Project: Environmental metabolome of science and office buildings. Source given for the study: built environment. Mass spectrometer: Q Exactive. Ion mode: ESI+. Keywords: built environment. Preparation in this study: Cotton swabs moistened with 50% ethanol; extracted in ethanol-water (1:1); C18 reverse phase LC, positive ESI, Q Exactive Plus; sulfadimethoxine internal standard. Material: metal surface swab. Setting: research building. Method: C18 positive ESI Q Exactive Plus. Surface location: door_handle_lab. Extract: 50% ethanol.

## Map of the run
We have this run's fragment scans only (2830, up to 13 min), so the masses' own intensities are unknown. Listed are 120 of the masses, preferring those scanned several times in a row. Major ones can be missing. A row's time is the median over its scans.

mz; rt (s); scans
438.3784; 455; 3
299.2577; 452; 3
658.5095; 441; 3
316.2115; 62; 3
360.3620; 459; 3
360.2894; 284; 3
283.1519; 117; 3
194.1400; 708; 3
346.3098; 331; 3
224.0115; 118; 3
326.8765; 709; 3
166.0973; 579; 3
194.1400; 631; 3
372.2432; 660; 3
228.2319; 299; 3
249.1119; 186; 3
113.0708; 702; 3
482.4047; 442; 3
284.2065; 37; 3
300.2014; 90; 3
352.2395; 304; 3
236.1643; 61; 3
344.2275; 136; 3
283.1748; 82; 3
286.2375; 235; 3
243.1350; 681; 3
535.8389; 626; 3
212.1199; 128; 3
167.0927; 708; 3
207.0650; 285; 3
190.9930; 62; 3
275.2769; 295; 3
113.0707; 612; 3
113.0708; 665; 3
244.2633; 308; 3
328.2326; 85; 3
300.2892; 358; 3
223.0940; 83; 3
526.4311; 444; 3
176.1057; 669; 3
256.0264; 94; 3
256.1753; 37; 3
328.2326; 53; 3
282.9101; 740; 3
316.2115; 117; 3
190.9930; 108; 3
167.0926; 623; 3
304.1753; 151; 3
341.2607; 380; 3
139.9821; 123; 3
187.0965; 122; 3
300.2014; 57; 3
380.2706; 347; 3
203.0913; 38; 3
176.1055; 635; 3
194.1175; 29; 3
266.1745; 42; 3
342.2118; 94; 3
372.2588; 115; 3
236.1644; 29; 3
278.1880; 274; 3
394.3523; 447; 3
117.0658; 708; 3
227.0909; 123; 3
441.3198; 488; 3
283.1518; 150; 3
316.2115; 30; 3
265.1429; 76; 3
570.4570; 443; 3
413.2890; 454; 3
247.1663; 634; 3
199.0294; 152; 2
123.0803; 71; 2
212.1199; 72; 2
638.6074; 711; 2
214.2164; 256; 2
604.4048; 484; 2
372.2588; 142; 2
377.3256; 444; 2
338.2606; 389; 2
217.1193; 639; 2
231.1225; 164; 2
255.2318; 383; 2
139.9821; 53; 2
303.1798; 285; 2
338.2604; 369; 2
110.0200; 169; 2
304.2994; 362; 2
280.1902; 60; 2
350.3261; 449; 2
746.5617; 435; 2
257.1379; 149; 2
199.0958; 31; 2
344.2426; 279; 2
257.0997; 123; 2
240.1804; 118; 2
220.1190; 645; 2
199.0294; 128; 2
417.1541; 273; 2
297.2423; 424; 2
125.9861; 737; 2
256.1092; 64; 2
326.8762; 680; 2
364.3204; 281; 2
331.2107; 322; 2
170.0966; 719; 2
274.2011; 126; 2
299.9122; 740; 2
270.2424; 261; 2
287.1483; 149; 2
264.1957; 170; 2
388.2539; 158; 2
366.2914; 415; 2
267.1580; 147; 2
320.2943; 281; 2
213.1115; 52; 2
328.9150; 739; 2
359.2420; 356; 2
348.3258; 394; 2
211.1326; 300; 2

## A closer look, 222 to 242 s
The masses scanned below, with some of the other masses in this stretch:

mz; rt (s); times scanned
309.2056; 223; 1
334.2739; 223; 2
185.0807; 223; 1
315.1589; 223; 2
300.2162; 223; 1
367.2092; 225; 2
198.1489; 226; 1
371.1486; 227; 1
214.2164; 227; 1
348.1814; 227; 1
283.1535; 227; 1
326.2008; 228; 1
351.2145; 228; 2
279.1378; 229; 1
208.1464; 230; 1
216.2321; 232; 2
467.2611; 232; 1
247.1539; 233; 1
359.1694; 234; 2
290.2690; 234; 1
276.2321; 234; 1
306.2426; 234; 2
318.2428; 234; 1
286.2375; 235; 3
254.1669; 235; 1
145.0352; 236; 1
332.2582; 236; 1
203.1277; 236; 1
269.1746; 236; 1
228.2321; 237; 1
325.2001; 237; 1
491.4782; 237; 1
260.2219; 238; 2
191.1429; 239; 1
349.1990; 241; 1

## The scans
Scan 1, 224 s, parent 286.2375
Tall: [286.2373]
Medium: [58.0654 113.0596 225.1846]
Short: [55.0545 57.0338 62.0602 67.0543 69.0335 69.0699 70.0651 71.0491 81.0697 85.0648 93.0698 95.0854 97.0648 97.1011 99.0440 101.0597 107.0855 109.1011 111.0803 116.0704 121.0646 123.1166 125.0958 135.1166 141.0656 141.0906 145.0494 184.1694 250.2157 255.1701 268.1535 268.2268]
C16H32NO3+; most likely C16H31NO3 as [M+H]+. No structure assigned.
Annotated peaks: 55.0545 = C4H7+; 57.0338 = C3H5O+; 58.0654 = C3H8N+; 62.0602 = C2H8NO+; 67.0543 = C5H7+; 69.0335 = C4H5O+; 69.0699 = C5H9+; 70.0651 = C4H8N+; 71.0491 = C4H7O+; 81.0697 = C6H9+; 85.0648 = C5H9O+; 93.0698 = C7H9+; 95.0854 = C7H11+; 97.0648 = C6H9O+; 97.1011 = C7H13+; 99.0440 = C5H7O2+; 101.0597 = C5H9O2+; 107.0855 = C8H11+; 109.1011 = C8H13+; 111.0803 = C7H11O+; 113.0596 = C6H9O2+; 116.0704 = C5H10NO2+; 121.0646 = C8H9O+; 123.1166 = C9H15+; 125.0958 = C8H13O+; 135.1166 = C10H15+; 141.0906 = C8H13O2+; 184.1694 = C11H22NO+; 225.1846 = C14H25O2+ (loss of C2H7NO); 250.2157 = C16H28NO+ (loss of 2 H2O); 268.2268 = C16H30NO2+ (loss of H2O); 286.2373 = precursor

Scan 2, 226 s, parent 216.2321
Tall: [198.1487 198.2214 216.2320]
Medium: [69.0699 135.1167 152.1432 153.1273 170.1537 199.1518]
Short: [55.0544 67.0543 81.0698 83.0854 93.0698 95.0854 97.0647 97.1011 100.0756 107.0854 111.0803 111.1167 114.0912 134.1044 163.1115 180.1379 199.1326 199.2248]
C13H30NO+; most likely C13H29NO as [M+H]+. No structure assigned. Much of the strong signal is not assigned to this ion.

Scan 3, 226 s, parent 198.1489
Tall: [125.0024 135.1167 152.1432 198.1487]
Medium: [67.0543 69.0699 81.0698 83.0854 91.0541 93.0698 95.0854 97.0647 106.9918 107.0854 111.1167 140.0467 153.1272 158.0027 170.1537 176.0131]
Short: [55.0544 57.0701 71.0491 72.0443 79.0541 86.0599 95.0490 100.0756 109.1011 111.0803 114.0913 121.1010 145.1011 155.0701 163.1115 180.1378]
The ion is C11H20NO2+.
Possible structures (probability): azacyclododecane-2,12-dione, O=C1CCCCCCCCCC(=O)N1 as [M+H]+: 0.09; 11-amino-11-oxoundecanoic acid, NC(=O)CCCCCCCCCC(=O)O as [M+H-H2O]+ (in silico): 0.03; none of these: 0.88
Annotated peaks: 55.0544 = C4H7+; 57.0701 = C4H9+; 67.0543 = C5H7+; 69.0699 = C5H9+; 71.0491 = C4H7O+; 72.0443 = C3H6NO+; 79.0541 = C6H7+; 81.0698 = C6H9+; 83.0854 = C6H11+; 86.0599 = C4H8NO+; 91.0541 = C7H7+; 93.0698 = C7H9+; 95.0490 = C6H7O+; 95.0854 = C7H11+; 97.0647 = C6H9O+; 100.0756 = C5H10NO+ (loss of C6H10O); 107.0854 = C8H11+ (loss of C3H9NO2); 109.1011 = C8H13+ (loss of C3H7NO2); 111.0803 = C7H11O+ (loss of C4H9NO); 111.1167 = C8H15+ (loss of C3H5NO2); 114.0913 = C6H12NO+ (loss of C5H8O); 121.1010 = C9H13+ (loss of C2H7NO2); 135.1167 = C10H15+ (loss of CH5NO2); 145.1011 = C11H13+ (loss of 2 H2O + NH3); 152.1432 = C10H18N+ (loss of CH2O2); 153.1272 = C10H17O+ (loss of CH3NO); 163.1115 = C11H15O+ (loss of H2O + NH3); 170.1537 = C10H20NO+ (loss of CO); 180.1378 = C11H18NO+ (loss of H2O); 198.1487 = precursor

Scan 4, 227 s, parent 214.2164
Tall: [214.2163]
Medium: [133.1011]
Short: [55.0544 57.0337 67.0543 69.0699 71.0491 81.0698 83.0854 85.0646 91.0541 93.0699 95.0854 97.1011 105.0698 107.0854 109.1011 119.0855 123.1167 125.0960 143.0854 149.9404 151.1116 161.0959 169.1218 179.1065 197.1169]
The ion is C13H28NO+. A better scan would help confirm this.

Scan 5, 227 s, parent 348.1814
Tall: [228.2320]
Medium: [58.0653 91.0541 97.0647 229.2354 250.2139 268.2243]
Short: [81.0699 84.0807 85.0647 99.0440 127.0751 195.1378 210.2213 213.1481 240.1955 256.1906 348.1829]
Losses from the precursor: SO3 to 268.2243. Small ions: 97.0647 C6H9O+, 91.0541 C7H7+, 58.0653 C3H8N+.

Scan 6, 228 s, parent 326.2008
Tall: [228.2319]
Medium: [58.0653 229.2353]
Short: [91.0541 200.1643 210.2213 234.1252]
Small ions: 91.0541 C7H7+, 58.0653 C3H8N+.

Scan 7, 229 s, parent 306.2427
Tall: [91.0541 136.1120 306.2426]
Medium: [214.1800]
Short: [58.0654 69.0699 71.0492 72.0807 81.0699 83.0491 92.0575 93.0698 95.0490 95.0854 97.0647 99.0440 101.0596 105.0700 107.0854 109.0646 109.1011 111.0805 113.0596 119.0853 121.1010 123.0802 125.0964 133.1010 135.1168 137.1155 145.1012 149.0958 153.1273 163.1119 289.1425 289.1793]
The ion is C19H32NO2+.
Annotated peaks: 58.0654 = C3H8N+; 69.0699 = C5H9+; 71.0492 = C4H7O+; 72.0807 = C4H10N+; 81.0699 = C6H9+; 83.0491 = C5H7O+; 91.0541 = C7H7+; 93.0698 = C7H9+; 95.0854 = C7H11+; 97.0647 = C6H9O+; 99.0440 = C5H7O2+; 101.0596 = C5H9O2+; 107.0854 = C8H11+; 109.0646 = C7H9O+; 109.1011 = C8H13+; 111.0805 = C7H11O+; 113.0596 = C6H9O2+; 121.1010 = C9H13+; 123.0802 = C8H11O+; 135.1168 = C10H15+; 136.1120 = C9H14N+; 153.1273 = C10H17O+; 214.1800 = C12H24NO2+ (loss of C7H8); 306.2426 = precursor

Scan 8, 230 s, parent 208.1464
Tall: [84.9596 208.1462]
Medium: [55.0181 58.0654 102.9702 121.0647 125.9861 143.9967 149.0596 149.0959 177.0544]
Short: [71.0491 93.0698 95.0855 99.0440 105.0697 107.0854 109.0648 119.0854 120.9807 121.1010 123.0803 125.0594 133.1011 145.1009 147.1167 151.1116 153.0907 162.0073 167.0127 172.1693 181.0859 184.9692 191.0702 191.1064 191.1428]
Small ions: 172.1693 C10H22NO+, 151.1116 C10H15O+, 149.0959 C10H13O+, 147.1167 C11H15+, 133.1011 C10H13+, 109.0648 C7H9O+, 93.0698 C7H9+, 71.0491 C4H7O+, 58.0654 C3H8N+, 55.0181 C3H3O+.

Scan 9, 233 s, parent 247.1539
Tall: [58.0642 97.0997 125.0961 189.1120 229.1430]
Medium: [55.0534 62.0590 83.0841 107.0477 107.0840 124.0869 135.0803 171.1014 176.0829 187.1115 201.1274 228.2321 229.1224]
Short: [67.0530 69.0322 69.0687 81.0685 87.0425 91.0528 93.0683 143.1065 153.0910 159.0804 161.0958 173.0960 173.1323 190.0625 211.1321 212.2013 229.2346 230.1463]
The ion is C12H23O5+. Another ion of the same compound would help confirm this.
Annotated peaks: 55.0534 = C4H7+; 125.0961 = C8H13O+; 135.0803 = C9H11O+; 143.1065 = C8H15O2+; 153.0910 = C9H13O2+; 159.0804 = C11H11O+; 161.0958 = C11H13O+; 171.1014 = C9H15O3+ (loss of C3H8O2); 189.1120 = C9H17O4+ (loss of C3H6O); 211.1321 = C12H19O3+ (loss of 2 H2O); 229.1430 = C12H21O4+ (loss of H2O)

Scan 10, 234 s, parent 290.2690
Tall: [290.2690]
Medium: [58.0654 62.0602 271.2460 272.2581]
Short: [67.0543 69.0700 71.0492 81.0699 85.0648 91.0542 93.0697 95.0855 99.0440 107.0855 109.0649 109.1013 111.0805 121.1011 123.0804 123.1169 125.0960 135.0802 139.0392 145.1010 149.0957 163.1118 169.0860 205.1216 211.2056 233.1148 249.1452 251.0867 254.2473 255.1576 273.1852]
Tentative composition C16H36NO3+.
Possible structures for C16H32O3 [M+NH4]+ (probability): 16-hydroxypalmitic acid, O=C(O)CCCCCCCCCCCCCCCO: 0.26; 6-hydroxyhexadecanoic acid, CCCCCCCCCCC(O)CCCCC(=O)O: 0.03; none of these: 0.71
Annotated peaks: 58.0654 = C3H8N+; 62.0602 = C2H8NO+; 67.0543 = C5H7+; 69.0700 = C5H9+; 71.0492 = C4H7O+; 81.0699 = C6H9+; 85.0648 = C5H9O+; 91.0542 = C7H7+; 93.0697 = C7H9+; 95.0855 = C7H11+; 99.0440 = C5H7O2+; 107.0855 = C8H11+; 109.0649 = C7H9O+; 109.1013 = C8H13+; 111.0805 = C7H11O+; 121.1011 = C9H13+; 123.0804 = C8H11O+; 123.1169 = C9H15+; 125.0960 = C8H13O+; 211.2056 = C14H27O+; 254.2473 = C16H32NO+ (loss of 2 H2O); 272.2581 = C16H34NO2+ (loss of H2O); 290.2690 = precursor

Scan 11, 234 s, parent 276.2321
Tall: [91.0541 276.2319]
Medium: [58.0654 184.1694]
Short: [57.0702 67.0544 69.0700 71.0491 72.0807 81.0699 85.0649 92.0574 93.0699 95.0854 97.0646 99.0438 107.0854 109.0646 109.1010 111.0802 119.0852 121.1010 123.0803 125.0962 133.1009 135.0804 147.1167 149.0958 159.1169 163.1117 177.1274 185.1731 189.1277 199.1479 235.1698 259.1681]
C18H30NO+; most likely C18H30NO as [M]+. No structure assigned.
Possible structures for C18H30NO [M]+ (probability): CC(=O)CCCCCCC[N+](C)(C)Cc1ccccc1 (in silico): 0.21; none of these: 0.79
Annotated peaks: 58.0654 = C3H8N+; 81.0699 = C6H9+; 85.0649 = C5H9O+; 91.0541 = C7H7+; 95.0854 = C7H11+; 107.0854 = C8H11+; 133.1009 = C10H13+; 184.1694 = C11H22NO+ (loss of C7H8); 189.1277 = C13H17O+ (loss of C5H13N); 276.2319 = precursor

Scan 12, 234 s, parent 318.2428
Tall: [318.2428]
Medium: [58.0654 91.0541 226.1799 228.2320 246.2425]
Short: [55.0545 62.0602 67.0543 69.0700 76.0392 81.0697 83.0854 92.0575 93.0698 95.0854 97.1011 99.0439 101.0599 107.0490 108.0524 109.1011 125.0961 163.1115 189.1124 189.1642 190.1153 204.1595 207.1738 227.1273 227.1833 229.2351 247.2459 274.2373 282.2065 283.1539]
Tentative formulas, best first: C20H32NO2+ 0.63. The first would be C20H31NO2 as [M+H]+. Assuming C20H32NO2+: assigned ions: 226.1799 C13H24NO2+, 207.1738 C14H23O+, 189.1642 C14H21+, 163.1115 C11H15O+, 125.0961 C8H13O+, 109.1011 C8H13+, 107.0490 C7H7O+, 101.0599 C5H9O2+, 99.0439 C5H7O2+, 97.1011 C7H13+, 95.0854 C7H11+, 93.0698 C7H9+, 91.0541 C7H7+, 83.0854 C6H11+, 81.0697 C6H9+, 76.0392 C2H6NO2+, 69.0700 C5H9+, 67.0543 C5H7+, 62.0602 C2H8NO+, 58.0654 C3H8N+, 55.0545 C4H7+.

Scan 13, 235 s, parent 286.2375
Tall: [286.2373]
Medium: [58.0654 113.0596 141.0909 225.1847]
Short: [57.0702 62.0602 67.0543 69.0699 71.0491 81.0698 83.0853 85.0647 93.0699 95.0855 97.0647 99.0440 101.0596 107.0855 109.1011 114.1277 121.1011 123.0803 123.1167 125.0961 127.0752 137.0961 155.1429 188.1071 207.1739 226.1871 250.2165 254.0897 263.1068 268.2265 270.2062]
C16H32NO3+; most likely C16H31NO3 as [M+H]+. No structure assigned.
Annotated peaks: 57.0702 = C4H9+; 58.0654 = C3H8N+; 62.0602 = C2H8NO+; 67.0543 = C5H7+; 69.0699 = C5H9+; 71.0491 = C4H7O+; 81.0698 = C6H9+; 83.0853 = C6H11+; 85.0647 = C5H9O+; 93.0699 = C7H9+; 95.0855 = C7H11+; 97.0647 = C6H9O+; 99.0440 = C5H7O2+; 101.0596 = C5H9O2+; 107.0855 = C8H11+; 109.1011 = C8H13+; 113.0596 = C6H9O2+; 114.1277 = C7H16N+; 121.1011 = C9H13+; 123.0803 = C8H11O+; 123.1167 = C9H15+; 125.0961 = C8H13O+; 127.0752 = C7H11O2+; 137.0961 = C9H13O+; 141.0909 = C8H13O2+; 155.1429 = C10H19O+; 207.1739 = C14H23O+; 225.1847 = C14H25O2+ (loss of C2H7NO); 250.2165 = C16H28NO+ (loss of 2 H2O); 268.2265 = C16H30NO2+ (loss of H2O); 270.2062 = C15H28NO3+ (loss of CH4); 286.2373 = precursor

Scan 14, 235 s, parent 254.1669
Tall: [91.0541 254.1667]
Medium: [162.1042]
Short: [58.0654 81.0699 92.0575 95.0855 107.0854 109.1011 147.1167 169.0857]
Tentative composition C15H25ClN+. Likely class: Benzene and substituted derivatives.
Annotated peaks: 58.0654 = C3H8N+; 91.0541 = C7H7+; 162.1042 = C8H17ClN+ (loss of C7H8); 254.1667 = precursor

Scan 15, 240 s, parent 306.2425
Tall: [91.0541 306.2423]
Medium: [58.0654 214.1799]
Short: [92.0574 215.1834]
The ion is C19H32NO2+. Likely class: Benzene and substituted derivatives.
Annotated peaks: 58.0654 = C3H8N+; 91.0541 = C7H7+; 214.1799 = C12H24NO2+ (loss of C7H8); 306.2423 = precursor

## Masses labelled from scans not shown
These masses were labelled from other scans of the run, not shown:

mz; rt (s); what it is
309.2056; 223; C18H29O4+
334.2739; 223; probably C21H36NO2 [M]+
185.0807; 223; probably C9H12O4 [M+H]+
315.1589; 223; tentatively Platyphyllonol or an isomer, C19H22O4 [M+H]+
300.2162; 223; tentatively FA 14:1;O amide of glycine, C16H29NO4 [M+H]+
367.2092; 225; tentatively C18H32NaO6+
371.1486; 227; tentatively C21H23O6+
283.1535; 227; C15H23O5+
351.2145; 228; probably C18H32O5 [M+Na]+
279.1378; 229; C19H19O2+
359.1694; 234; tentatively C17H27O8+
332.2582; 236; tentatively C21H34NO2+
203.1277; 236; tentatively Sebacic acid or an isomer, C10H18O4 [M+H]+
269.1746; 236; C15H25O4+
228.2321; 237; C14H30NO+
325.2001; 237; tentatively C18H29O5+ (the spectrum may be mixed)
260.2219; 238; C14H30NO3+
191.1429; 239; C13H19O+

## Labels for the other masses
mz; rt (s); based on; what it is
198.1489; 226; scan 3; C11H20NO2+
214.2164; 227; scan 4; probably C13H28NO+
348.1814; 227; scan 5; unassigned
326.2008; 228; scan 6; unassigned
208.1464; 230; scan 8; unassigned
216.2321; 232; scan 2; probably C13H29NO [M+H]+ (the spectrum may be mixed)
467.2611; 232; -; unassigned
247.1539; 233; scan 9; probably C12H23O5+
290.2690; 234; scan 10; tentatively C16H36NO3+
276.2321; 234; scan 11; probably C18H30NO [M]+
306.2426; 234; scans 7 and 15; C19H32NO2+
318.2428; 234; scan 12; unassigned
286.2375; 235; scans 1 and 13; probably C16H31NO3 [M+H]+
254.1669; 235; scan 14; tentatively C15H25ClN+
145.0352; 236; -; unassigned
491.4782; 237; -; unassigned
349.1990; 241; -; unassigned